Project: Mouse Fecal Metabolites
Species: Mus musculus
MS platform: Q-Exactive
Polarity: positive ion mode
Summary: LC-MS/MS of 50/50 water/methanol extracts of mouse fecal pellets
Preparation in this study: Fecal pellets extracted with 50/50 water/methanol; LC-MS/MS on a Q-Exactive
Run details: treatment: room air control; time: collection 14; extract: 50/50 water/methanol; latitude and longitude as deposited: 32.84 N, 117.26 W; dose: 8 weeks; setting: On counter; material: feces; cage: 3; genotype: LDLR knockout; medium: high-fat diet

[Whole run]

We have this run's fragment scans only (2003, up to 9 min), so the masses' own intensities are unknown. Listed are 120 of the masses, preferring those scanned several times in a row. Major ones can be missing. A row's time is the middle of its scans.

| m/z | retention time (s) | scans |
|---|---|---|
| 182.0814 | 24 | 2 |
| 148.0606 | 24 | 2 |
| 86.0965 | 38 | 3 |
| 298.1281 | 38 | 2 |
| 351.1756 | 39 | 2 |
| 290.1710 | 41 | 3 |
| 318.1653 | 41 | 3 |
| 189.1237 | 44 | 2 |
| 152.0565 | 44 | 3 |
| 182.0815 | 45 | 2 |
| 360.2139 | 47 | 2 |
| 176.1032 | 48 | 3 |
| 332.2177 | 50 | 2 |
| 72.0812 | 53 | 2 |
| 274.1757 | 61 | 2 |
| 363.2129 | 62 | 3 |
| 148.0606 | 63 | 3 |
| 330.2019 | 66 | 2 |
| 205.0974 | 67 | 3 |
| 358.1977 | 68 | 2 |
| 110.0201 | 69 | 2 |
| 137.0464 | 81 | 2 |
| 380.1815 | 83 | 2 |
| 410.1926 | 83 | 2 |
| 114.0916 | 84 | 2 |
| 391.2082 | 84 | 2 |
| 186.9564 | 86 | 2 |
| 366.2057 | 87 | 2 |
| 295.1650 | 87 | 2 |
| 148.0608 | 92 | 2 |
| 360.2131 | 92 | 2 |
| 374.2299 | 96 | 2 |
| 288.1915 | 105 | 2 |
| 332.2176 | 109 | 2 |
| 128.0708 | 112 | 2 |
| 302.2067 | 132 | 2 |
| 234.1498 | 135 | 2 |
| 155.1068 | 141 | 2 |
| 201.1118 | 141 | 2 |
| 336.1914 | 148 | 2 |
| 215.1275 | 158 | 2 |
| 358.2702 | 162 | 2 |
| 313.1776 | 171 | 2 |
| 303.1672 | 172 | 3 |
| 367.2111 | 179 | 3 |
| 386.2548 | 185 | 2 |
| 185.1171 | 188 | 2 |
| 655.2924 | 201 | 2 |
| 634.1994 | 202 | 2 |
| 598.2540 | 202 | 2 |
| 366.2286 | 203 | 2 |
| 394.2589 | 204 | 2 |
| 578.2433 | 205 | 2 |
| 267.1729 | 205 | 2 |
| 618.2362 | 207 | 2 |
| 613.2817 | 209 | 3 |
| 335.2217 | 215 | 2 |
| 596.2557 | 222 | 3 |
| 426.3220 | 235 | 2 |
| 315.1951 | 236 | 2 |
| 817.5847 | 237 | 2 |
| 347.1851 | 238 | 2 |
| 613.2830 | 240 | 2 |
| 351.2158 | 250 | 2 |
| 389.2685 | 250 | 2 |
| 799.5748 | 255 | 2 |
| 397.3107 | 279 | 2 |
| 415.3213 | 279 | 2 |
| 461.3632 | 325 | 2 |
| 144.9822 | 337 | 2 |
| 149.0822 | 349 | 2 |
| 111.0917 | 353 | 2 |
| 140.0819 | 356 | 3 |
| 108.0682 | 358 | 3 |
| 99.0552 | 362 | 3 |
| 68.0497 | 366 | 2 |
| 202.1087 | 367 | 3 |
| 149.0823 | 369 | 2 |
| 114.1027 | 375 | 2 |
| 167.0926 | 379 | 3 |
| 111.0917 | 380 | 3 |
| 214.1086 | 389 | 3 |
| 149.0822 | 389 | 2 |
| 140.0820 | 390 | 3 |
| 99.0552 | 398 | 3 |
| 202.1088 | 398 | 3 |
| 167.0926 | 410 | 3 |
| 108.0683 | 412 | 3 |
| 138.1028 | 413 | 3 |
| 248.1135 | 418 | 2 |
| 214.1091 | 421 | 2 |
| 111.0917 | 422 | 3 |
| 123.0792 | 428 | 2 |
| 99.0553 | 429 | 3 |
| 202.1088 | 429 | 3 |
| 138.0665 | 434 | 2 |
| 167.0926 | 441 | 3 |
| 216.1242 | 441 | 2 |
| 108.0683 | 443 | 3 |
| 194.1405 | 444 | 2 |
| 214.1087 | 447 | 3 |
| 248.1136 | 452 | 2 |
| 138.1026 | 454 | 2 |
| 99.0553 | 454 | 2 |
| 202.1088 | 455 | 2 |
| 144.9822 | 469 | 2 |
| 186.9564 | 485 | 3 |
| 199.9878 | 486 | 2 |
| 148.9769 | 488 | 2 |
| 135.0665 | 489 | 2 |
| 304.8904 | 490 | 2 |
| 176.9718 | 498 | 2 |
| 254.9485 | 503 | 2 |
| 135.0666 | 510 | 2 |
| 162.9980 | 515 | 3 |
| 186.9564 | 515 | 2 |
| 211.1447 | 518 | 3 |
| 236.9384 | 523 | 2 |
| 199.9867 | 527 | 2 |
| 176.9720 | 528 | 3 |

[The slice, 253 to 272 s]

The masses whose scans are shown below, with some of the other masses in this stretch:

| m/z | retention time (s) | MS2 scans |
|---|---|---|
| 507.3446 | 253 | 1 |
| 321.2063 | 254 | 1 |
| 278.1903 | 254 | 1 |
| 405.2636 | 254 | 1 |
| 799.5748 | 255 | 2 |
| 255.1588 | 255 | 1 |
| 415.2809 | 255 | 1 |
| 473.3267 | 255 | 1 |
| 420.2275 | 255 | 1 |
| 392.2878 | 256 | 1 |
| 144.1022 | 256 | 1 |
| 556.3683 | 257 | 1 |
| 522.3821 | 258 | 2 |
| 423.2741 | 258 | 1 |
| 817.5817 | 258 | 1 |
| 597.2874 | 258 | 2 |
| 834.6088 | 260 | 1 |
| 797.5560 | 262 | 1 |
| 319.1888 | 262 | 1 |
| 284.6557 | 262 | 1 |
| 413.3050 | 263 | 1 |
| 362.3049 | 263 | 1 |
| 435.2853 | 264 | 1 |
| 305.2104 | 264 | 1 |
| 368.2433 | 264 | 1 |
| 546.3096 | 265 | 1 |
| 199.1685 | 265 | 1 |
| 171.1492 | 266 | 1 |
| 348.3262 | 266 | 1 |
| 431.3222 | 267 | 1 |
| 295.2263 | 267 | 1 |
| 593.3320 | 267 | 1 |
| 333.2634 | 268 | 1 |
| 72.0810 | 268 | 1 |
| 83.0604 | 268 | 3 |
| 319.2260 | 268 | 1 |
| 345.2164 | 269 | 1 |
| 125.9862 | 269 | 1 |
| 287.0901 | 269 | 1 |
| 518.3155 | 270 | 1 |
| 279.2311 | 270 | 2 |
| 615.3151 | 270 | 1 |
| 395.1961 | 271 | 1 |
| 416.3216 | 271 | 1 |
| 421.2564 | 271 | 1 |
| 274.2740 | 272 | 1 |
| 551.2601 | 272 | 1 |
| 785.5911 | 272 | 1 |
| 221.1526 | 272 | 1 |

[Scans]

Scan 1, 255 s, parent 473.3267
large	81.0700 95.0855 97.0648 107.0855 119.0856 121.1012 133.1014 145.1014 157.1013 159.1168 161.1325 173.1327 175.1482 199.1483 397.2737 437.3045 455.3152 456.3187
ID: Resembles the [M+H-H2O]+ spectrum of Asiatic Acid (CC1CCC2(C(=O)O)CCC3(C)C(=CCC4C5(C)CC(O)C(O)C(C)(CO)C5CCC43C)C2C1C, m/z 471.3469); the precursor differs by +O -CH2. Ion formula C29H45O5+. The link is tentative.
Peak assignments: 81.0700 C6H9+ | 95.0855 C7H11+ | 97.0648 C6H9O+ | 107.0855 C8H11+ | 119.0856 C9H11+ | 121.1012 C9H13+ | 133.1014 C10H13+ | 145.1014 C11H13+ | 157.1013 C12H13+ | 159.1168 C12H15+ | 161.1325 C12H17+ | 173.1327 C13H17+ | 175.1482 C13H19+ | 199.1483 C15H19+ | 437.3045 C29H41O3+ (2 H2O lost) | 455.3152 C29H43O4+ (H2O lost)

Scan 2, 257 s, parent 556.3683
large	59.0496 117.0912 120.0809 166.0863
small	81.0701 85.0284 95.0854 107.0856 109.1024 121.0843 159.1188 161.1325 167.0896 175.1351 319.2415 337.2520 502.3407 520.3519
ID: [M+H]+ of C33H49NO6: Phe-CA, CC(CCC(=O)NC(Cc1ccccc1)C(=O)O)C1CCC2C3C(O)CC4CC(O)CCC4(C)C3CC(O)C12C, or an isomer much like it. Likely class: Steroids and steroid derivatives.
Peak assignments: 59.0496 C3H7O+ | 81.0701 C6H9+ | 85.0284 C4H5O2+ | 95.0854 C7H11+ | 107.0856 C8H11+ | 109.1024 C8H13+ | 117.0912 C6H13O2+ | 120.0809 C8H10N+ | 161.1325 C12H17+ | 166.0863 C9H12NO2+ | 319.2415 C24H31+ | 337.2520 C24H33O+

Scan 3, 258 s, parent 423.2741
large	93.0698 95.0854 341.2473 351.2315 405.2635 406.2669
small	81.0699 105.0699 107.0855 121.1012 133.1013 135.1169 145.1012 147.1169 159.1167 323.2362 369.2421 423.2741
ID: The ion is C24H39O6+.
Peak assignments: 81.0699 C6H9+ | 93.0698 C7H9+ | 95.0854 C7H11+ | 105.0699 C8H9+ | 107.0855 C8H11+ | 121.1012 C9H13+ | 133.1013 C10H13+ | 135.1169 C10H15+ | 145.1012 C11H13+ | 147.1169 C11H15+ | 159.1167 C12H15+ | 323.2362 C23H31O+ | 341.2473 C23H33O2+ | 351.2315 C24H31O2+ | 369.2421 C24H33O3+ (3 H2O lost) | 405.2635 C24H37O5+ (H2O lost) | 423.2741 C24H39O6+ (precursor)

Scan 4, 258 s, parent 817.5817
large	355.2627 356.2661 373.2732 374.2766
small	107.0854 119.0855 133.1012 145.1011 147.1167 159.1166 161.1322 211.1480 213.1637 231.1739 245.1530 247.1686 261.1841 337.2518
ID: The ion is C48H81O10+. Likely class: Steroids and steroid derivatives.
Peak assignments: 107.0854 C8H11+ | 119.0855 C9H11+ | 133.1012 C10H13+ | 145.1011 C11H13+ | 147.1167 C11H15+ | 159.1166 C12H15+ | 161.1322 C12H17+ | 211.1480 C16H19+ | 213.1637 C16H21+ | 231.1739 C16H23O+ | 245.1530 C16H21O2+ | 247.1686 C16H23O2+ | 261.1841 C17H25O2+ | 337.2518 C24H33O+ | 355.2627 C24H35O2+ | 373.2732 C24H37O3+

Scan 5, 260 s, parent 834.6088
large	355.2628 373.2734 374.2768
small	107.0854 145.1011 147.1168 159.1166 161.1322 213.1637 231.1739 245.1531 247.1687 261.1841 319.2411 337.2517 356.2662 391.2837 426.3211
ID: The ion is C48H84NO10+.
Peak assignments: 147.1168 C11H15+ | 159.1166 C12H15+ | 161.1322 C12H17+ | 247.1687 C16H23O2+ | 337.2517 C24H33O+ | 355.2628 C24H35O2+ | 373.2734 C24H37O3+ | 391.2837 C24H39O4+ | 426.3211 C24H44NO5+

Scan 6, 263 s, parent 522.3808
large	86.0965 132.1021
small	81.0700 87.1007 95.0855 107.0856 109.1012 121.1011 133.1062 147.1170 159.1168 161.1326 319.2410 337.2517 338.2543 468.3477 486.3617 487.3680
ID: Ion C30H52NO6+, likely [M+H]+ of C30H51NO6; structure open. Likely class: Steroids and steroid derivatives.
Possible structures for C30H51NO6 [M+H]+ (probability): CC(C)CC(NC(=O)CCC(C)C1CCC2C3C(O)C(O)C4CC(O)CCC4(C)C3CCC12C)C(=O)O (in silico): 0.20 | Ile/Leu-gMCA, CCC(C)C(NC(=O)CCC(C)C1CCC2C3C(O)C(O)C4CC(O)CCC4(C)C3CCC12C)C(=O)O (in silico): 0.03 | something else: 0.77
Peak assignments: 81.0700 C6H9+ | 86.0965 C5H12N+ | 95.0855 C7H11+ | 107.0856 C8H11+ | 109.1012 C8H13+ | 121.1011 C9H13+ | 132.1021 C6H14NO2+ | 147.1170 C11H15+ | 159.1168 C12H15+ | 161.1326 C12H17+ | 468.3477 C30H46NO3+ (3 H2O lost) | 486.3617 C30H48NO4+ (2 H2O lost)

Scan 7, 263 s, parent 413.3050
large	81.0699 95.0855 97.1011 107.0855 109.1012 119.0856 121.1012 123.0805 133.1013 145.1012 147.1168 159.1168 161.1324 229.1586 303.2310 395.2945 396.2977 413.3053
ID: The ion is C27H41O3+.
Peak assignments: 81.0699 C6H9+ | 95.0855 C7H11+ | 97.1011 C7H13+ | 107.0855 C8H11+ | 109.1012 C8H13+ | 119.0856 C9H11+ | 121.1012 C9H13+ | 123.0805 C8H11O+ | 133.1013 C10H13+ | 145.1012 C11H13+ | 147.1168 C11H15+ | 159.1168 C12H15+ | 161.1324 C12H17+ | 229.1586 C16H21O+ | 303.2310 C20H31O2+ | 395.2945 C27H39O2+ (H2O lost) | 413.3053 C27H41O3+ (precursor)

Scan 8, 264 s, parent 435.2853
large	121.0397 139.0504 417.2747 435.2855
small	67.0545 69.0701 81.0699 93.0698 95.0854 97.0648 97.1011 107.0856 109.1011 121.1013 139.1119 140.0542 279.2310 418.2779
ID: Ion C24H39N2O5+, likely [M+H]+ of C24H38N2O5; structure open.
Peak assignments: 69.0701 C5H9+ | 81.0699 C6H9+ | 93.0698 C7H9+ | 95.0854 C7H11+ | 121.0397 C6H5N2O+ | 121.1013 C9H13+ | 139.0504 C6H7N2O2+ | 139.1119 C9H15O+ | 417.2747 C24H37N2O4+ (H2O lost) | 435.2855 C24H39N2O5+ (precursor)

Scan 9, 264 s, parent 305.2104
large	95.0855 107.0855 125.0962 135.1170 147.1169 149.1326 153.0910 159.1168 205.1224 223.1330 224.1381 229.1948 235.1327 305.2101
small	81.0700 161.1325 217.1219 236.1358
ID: The ion is C19H29O3+.
Peak assignments: 81.0700 C6H9+ | 95.0855 C7H11+ | 107.0855 C8H11+ | 125.0962 C8H13O+ | 135.1170 C10H15+ | 147.1169 C11H15+ | 149.1326 C11H17+ | 153.0910 C9H13O2+ | 159.1168 C12H15+ | 161.1325 C12H17+ | 205.1224 C13H17O2+ | 217.1219 C14H17O2+ (C5H12O lost) | 223.1330 C13H19O3+ (C6H10 lost) | 229.1948 C17H25+ (C2H4O3 lost) | 235.1327 C14H19O3+ (C5H10 lost) | 305.2101 C19H29O3+ (precursor)

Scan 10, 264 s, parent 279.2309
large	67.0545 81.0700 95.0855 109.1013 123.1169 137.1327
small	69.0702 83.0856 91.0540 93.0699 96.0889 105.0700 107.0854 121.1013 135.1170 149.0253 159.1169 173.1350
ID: The ion is C18H31O2+.
Peak assignments: 67.0545 C5H7+ | 69.0702 C5H9+ | 81.0700 C6H9+ | 83.0856 C6H11+ | 91.0540 C7H7+ | 93.0699 C7H9+ | 95.0855 C7H11+ | 105.0700 C8H9+ | 107.0854 C8H11+ | 109.1013 C8H13+ | 121.1013 C9H13+ | 123.1169 C9H15+ | 135.1170 C10H15+ | 137.1327 C10H17+

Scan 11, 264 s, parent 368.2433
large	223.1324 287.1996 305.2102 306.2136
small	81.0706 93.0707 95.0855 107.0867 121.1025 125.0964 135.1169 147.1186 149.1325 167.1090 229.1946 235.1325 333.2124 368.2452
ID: Ion C20H34NO5+, likely [M+NH4]+ of C20H30O5; structure open.
Peak assignments: 81.0706 C6H9+ | 93.0707 C7H9+ | 95.0855 C7H11+ | 107.0867 C8H11+ | 125.0964 C8H13O+ | 135.1169 C10H15+ | 149.1325 C11H17+ | 223.1324 C13H19O3+ | 229.1946 C17H25+ | 235.1325 C14H19O3+ | 287.1996 C19H27O2+ | 305.2102 C19H29O3+ (CH5NO2 lost) | 368.2452 C20H34NO5+ (precursor)

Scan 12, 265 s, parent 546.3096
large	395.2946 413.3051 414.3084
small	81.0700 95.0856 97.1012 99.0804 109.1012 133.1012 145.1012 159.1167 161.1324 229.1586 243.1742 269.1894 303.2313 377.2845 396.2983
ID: Ion formula probably C27H48NO8S+.

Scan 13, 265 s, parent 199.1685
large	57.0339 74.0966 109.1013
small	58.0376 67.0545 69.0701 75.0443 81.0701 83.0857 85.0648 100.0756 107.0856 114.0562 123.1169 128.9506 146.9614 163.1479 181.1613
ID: Ion C12H23O2+, likely [M+H]+ of C12H22O2; structure open.
Peak assignments: 57.0339 C3H5O+ | 67.0545 C5H7+ | 69.0701 C5H9+ | 75.0443 C3H7O2+ | 81.0701 C6H9+ | 83.0857 C6H11+ | 85.0648 C5H9O+ | 107.0856 C8H11+ | 109.1013 C8H13+ (C4H10O2 lost) | 123.1169 C9H15+ (C3H8O2 lost) | 163.1479 C12H19+ (2 H2O lost)

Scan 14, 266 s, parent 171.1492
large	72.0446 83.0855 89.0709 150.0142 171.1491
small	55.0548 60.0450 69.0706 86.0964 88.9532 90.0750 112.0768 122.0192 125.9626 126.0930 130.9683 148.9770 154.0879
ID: Tentatively 3-Cyclohexyl-1,1-dimethylurea, CN(C)C(=O)NC1CCCCC1 (C9H18N2O, [M+H]+).
Possible structures for C9H18N2O [M+H]+ (probability): 3-Cyclohexyl-1,1-dimethylurea, CN(C)C(=O)NC1CCCCC1: 0.62 | something else: 0.38
Peak assignments: 55.0548 C4H7+ | 69.0706 C5H9+ | 72.0446 C3H6NO+ (C6H13N lost) | 83.0855 C6H11+ (C3H8N2O lost) | 86.0964 C5H12N+ (C4H7NO lost) | 89.0709 C3H9N2O+ (C6H10 lost) | 171.1491 C9H19N2O+ (precursor)

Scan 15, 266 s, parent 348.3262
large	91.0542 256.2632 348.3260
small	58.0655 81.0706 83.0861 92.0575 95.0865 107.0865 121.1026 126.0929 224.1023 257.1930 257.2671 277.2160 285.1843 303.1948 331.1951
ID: Ion C23H42NO+, likely [M]+ of C23H42NO; structure open.
Possible structures for C23H42NO [M]+ (probability): C[N+](C)(CCCCCCCCCCCCCCO)Cc1ccccc1 (in silico): 0.18 | something else: 0.82
Peak assignments: 58.0655 C3H8N+ | 81.0706 C6H9+ | 91.0542 C7H7+ | 95.0865 C7H11+ | 256.2632 C16H34NO+ (C7H8 lost) | 348.3260 C23H42NO+ (precursor)

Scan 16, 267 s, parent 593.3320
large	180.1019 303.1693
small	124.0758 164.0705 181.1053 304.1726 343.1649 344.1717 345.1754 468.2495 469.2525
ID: Tentatively Urobilinogen, CCC1=C(C)C(Cc2[nH]c(Cc3[nH]c(CC4NC(=O)C(C)=C4CC)c(C)c3CCC(=O)O)c(CCC(=O)O)c2C)NC1=O (C33H44N4O6, [M+H]+). Likely class: Tetrapyrroles and derivatives.
Possible structures for C33H44N4O6 [M+H]+ (probability): Urobilinogen, CCC1=C(C)C(Cc2[nH]c(Cc3[nH]c(CC4NC(=O)C(C)=C4CC)c(C)c3CCC(=O)O)c(CCC(=O)O)c2C)NC1=O: 0.65 | CCC1=C(C)C(Cc2[nH]c(Cc3[nH]c(CC4NC(=O)C(CC)=C4C)c(C)c3CCC(=O)O)c(CCC(=O)O)c2C)NC1=O: 0.06 | something else: 0.29
Peak assignments: 124.0758 C7H10NO+ | 180.1019 C10H14NO2+ | 303.1693 C17H23N2O3+ | 343.1649 C19H23N2O4+

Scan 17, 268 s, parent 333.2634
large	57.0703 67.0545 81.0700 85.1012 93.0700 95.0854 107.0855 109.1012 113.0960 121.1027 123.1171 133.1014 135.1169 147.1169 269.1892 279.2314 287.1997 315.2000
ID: Ion C18H37O5+, likely [M+H]+ of C18H36O5; structure open.
Possible structures for C18H36O5 [M+H]+ (probability): CCCCCC(O)C(O)CC(O)CCCCCCCCC(=O)O (in silico): 0.05 | 9,10,13-trihydroxystearic acid, CCCCCC(O)CCC(O)C(O)CCCCCCCC(=O)O: 0.04 | 9,12,13-trihydroxyoctadecanoic acid, CCCCCC(O)C(O)CCC(O)CCCCCCCC(=O)O (in silico): 0.03 | something else: 0.88
Peak assignments: 57.0703 C4H9+ | 67.0545 C5H7+ | 81.0700 C6H9+ | 85.1012 C6H13+ | 93.0700 C7H9+ | 95.0854 C7H11+ | 107.0855 C8H11+ | 109.1012 C8H13+ | 113.0960 C7H13O+ | 123.1171 C9H15+ | 133.1014 C10H13+ | 135.1169 C10H15+ | 147.1169 C11H15+ | 279.2314 C18H31O2+ (3 H2O lost)

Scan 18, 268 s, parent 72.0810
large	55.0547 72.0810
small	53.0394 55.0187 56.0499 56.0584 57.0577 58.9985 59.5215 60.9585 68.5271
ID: Ion C4H10N+, likely [M+H]+ of C4H9N; structure open.
Possible structures (probability): Pyrrolidine, C1CCNC1 as [M+H]+: 0.24 | 1-amino-2-methylpropan-2-ol, CC(C)(O)CN as [M+H-H2O]+: 0.05 | something else: 0.71
Peak assignments: 55.0547 C4H7+ (NH3 lost) | 56.0499 C3H6N+ (CH4 lost) | 72.0810 C4H10N+ (precursor)

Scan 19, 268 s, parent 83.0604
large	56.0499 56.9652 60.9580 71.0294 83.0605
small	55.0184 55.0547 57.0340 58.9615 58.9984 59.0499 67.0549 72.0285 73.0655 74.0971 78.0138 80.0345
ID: The ion is C4H7N2+. This scan alone may not settle the call.

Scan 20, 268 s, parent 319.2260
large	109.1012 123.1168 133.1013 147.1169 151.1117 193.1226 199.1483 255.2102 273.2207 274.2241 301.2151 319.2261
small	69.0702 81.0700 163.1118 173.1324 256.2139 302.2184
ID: The ion is C20H31O3+. Likely class: Prenol lipids.
Peak assignments: 69.0702 C5H9+ | 81.0700 C6H9+ | 109.1012 C8H13+ | 123.1168 C9H15+ | 133.1013 C10H13+ | 147.1169 C11H15+ | 151.1117 C10H15O+ | 163.1118 C11H15O+ | 173.1324 C13H17+ | 193.1226 C12H17O2+ | 199.1483 C15H19+ | 255.2102 C19H27+ (CH2O2 + H2O lost) | 273.2207 C19H29O+ (CH2O2 lost) | 301.2151 C20H29O2+ (H2O lost) | 319.2261 C20H31O3+ (precursor)

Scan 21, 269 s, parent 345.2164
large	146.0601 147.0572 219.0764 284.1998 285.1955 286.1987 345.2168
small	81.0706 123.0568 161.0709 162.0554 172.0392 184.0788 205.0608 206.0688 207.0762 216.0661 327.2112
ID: Ion C20H29N2O3+, likely [M+H]+ of C20H28N2O3; structure open.
Peak assignments: 146.0601 C9H8NO+ | 161.0709 C9H9N2O+ | 162.0554 C9H8NO2+ | 172.0392 C10H6NO2+ | 205.0608 C10H9N2O3+ | 206.0688 C10H10N2O3+• | 207.0762 C10H11N2O3+ | 216.0661 C12H10NO3+ | 219.0764 C11H11N2O3+ | 284.1998 C19H26NO+ (CH3NO2 lost) | 285.1955 C18H25N2O+ (C2H4O2 lost) | 345.2168 C20H29N2O3+ (precursor)

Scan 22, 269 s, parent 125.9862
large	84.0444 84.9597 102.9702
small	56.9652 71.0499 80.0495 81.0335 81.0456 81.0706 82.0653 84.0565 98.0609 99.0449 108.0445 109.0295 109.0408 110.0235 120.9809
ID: Probably not a sample metabolite as such: calcium adduct ion, CaC3H4NO2+.

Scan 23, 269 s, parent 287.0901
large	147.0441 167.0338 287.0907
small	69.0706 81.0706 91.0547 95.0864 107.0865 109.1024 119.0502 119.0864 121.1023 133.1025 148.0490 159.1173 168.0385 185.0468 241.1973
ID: [M+H]+ of C16H14O5. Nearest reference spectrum Sakuranetin, COc1cc(O)c2c(c1)OC(c1ccc(O)cc1)CC2=O; the fit is partial, so an isomer is as likely.
Peak assignments: 91.0547 C7H7+ | 119.0502 C8H7O+ | 147.0441 C9H7O2+ | 167.0338 C8H7O4+ | 287.0907 C16H15O5+ (precursor)

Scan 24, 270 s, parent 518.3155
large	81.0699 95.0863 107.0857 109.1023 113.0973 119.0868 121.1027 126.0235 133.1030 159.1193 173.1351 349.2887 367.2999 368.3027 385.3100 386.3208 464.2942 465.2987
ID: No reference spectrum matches. Formula: undetermined. Fragments with one fitting formula: 119.0868 C9H11+, 113.0973 C7H13O+, 109.1023 C8H13+, 107.0857 C8H11+, 95.0863 C7H11+, 81.0699 C6H9+.

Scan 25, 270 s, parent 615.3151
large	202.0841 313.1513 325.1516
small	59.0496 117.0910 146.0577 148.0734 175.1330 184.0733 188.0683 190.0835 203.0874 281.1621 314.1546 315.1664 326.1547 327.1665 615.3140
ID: Elutes with scan 16, and the two masses fit one molecule, C33H44N4O6, as [M+H]+ there and [M+Na]+ here. [M+Na]+ of C33H44N4O6, probably Urobilinogen, CCC1=C(C)C(Cc2[nH]c(Cc3[nH]c(CC4NC(=O)C(C)=C4CC)c(C)c3CCC(=O)O)c(CCC(=O)O)c2C)NC1=O. Likely class: Tetrapyrroles and derivatives.
Possible structures for C33H44N4O6 [M+Na]+ (probability): Urobilinogen, CCC1=C(C)C(Cc2[nH]c(Cc3[nH]c(CC4NC(=O)C(C)=C4CC)c(C)c3CCC(=O)O)c(CCC(=O)O)c2C)NC1=O: 0.72 | CCC1=C(C)C(Cc2[nH]c(Cc3[nH]c(CC4NC(=O)C(CC)=C4C)c(C)c3CCC(=O)O)c(CCC(=O)O)c2C)NC1=O: 0.08 | something else: 0.20
Peak assignments: 59.0496 C3H7O+ | 117.0910 C6H13O2+ | 146.0577 C7H9NNaO+ | 148.0734 C7H11NNaO+ | 202.0841 C10H13NNaO2+ | 615.3140 C33H44N4NaO6+ (precursor)

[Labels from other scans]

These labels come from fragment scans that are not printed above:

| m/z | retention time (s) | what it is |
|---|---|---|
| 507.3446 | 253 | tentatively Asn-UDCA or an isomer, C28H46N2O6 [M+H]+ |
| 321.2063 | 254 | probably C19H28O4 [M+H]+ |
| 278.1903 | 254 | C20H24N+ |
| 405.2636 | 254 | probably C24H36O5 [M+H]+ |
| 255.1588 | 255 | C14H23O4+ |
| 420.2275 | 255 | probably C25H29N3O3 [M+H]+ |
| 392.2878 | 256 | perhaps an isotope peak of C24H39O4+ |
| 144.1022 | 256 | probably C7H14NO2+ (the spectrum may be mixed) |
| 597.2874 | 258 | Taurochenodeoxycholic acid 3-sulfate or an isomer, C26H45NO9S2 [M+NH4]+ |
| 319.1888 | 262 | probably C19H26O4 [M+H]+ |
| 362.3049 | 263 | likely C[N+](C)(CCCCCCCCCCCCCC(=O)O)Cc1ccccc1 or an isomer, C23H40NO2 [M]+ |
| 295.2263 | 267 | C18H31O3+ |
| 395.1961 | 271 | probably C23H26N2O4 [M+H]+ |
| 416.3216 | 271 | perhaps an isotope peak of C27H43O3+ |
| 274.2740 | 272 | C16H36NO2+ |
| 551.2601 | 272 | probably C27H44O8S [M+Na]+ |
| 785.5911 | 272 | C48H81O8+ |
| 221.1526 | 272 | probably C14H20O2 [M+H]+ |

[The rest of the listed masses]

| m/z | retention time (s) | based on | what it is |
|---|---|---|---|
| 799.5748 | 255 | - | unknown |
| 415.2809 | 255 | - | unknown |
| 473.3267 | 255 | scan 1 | C29H45O5+ |
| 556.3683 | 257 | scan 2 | Phe-CA or an isomer, C33H49NO6 [M+H]+ |
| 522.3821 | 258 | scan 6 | probably C30H51NO6 [M+H]+ |
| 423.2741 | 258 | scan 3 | C24H39O6+ |
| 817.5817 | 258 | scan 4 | C48H81O10+ |
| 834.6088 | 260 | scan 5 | C48H84NO10+ |
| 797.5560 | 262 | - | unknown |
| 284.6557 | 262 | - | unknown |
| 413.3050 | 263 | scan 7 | C27H41O3+ |
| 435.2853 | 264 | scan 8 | probably C24H38N2O5 [M+H]+ |
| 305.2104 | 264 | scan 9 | C19H29O3+ |
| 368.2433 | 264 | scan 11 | probably C20H30O5 [M+NH4]+ |
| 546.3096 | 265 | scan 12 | tentatively C27H48NO8S+ |
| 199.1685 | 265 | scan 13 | probably C12H22O2 [M+H]+ |
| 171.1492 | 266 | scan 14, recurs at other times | tentatively 3-Cyclohexyl-1,1-dimethylurea, C9H18N2O [M+H]+ (perhaps background, or a peak's tail) |
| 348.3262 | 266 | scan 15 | probably C23H42NO [M]+ |
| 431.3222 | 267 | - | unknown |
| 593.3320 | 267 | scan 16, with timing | probably [M+H]+ of the molecule that gives 615.3151 (likely Urobilinogen) |
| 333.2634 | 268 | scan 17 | probably C18H36O5 [M+H]+ |
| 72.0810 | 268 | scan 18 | probably C4H9N [M+H]+ |
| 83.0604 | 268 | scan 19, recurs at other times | probably C4H7N2+ (perhaps background, or a peak's tail) |
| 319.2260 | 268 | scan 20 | C20H31O3+ |
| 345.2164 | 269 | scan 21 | probably C20H28N2O3 [M+H]+ |
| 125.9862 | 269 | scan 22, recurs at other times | probably a calcium adduct ion (perhaps background, or a peak's tail) |
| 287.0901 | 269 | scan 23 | tentatively Sakuranetin or an isomer, C16H14O5 [M+H]+ |
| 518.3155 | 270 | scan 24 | unknown |
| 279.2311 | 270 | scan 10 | C18H31O2+ |
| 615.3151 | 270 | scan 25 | likely Urobilinogen, C33H44N4O6 [M+Na]+ |
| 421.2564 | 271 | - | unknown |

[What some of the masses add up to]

- At 270 s, 2 masses probably come from one molecule, likely Urobilinogen (C33H44N4O6): 615.3151 [M+Na]+ and 593.3320 [M+H]+.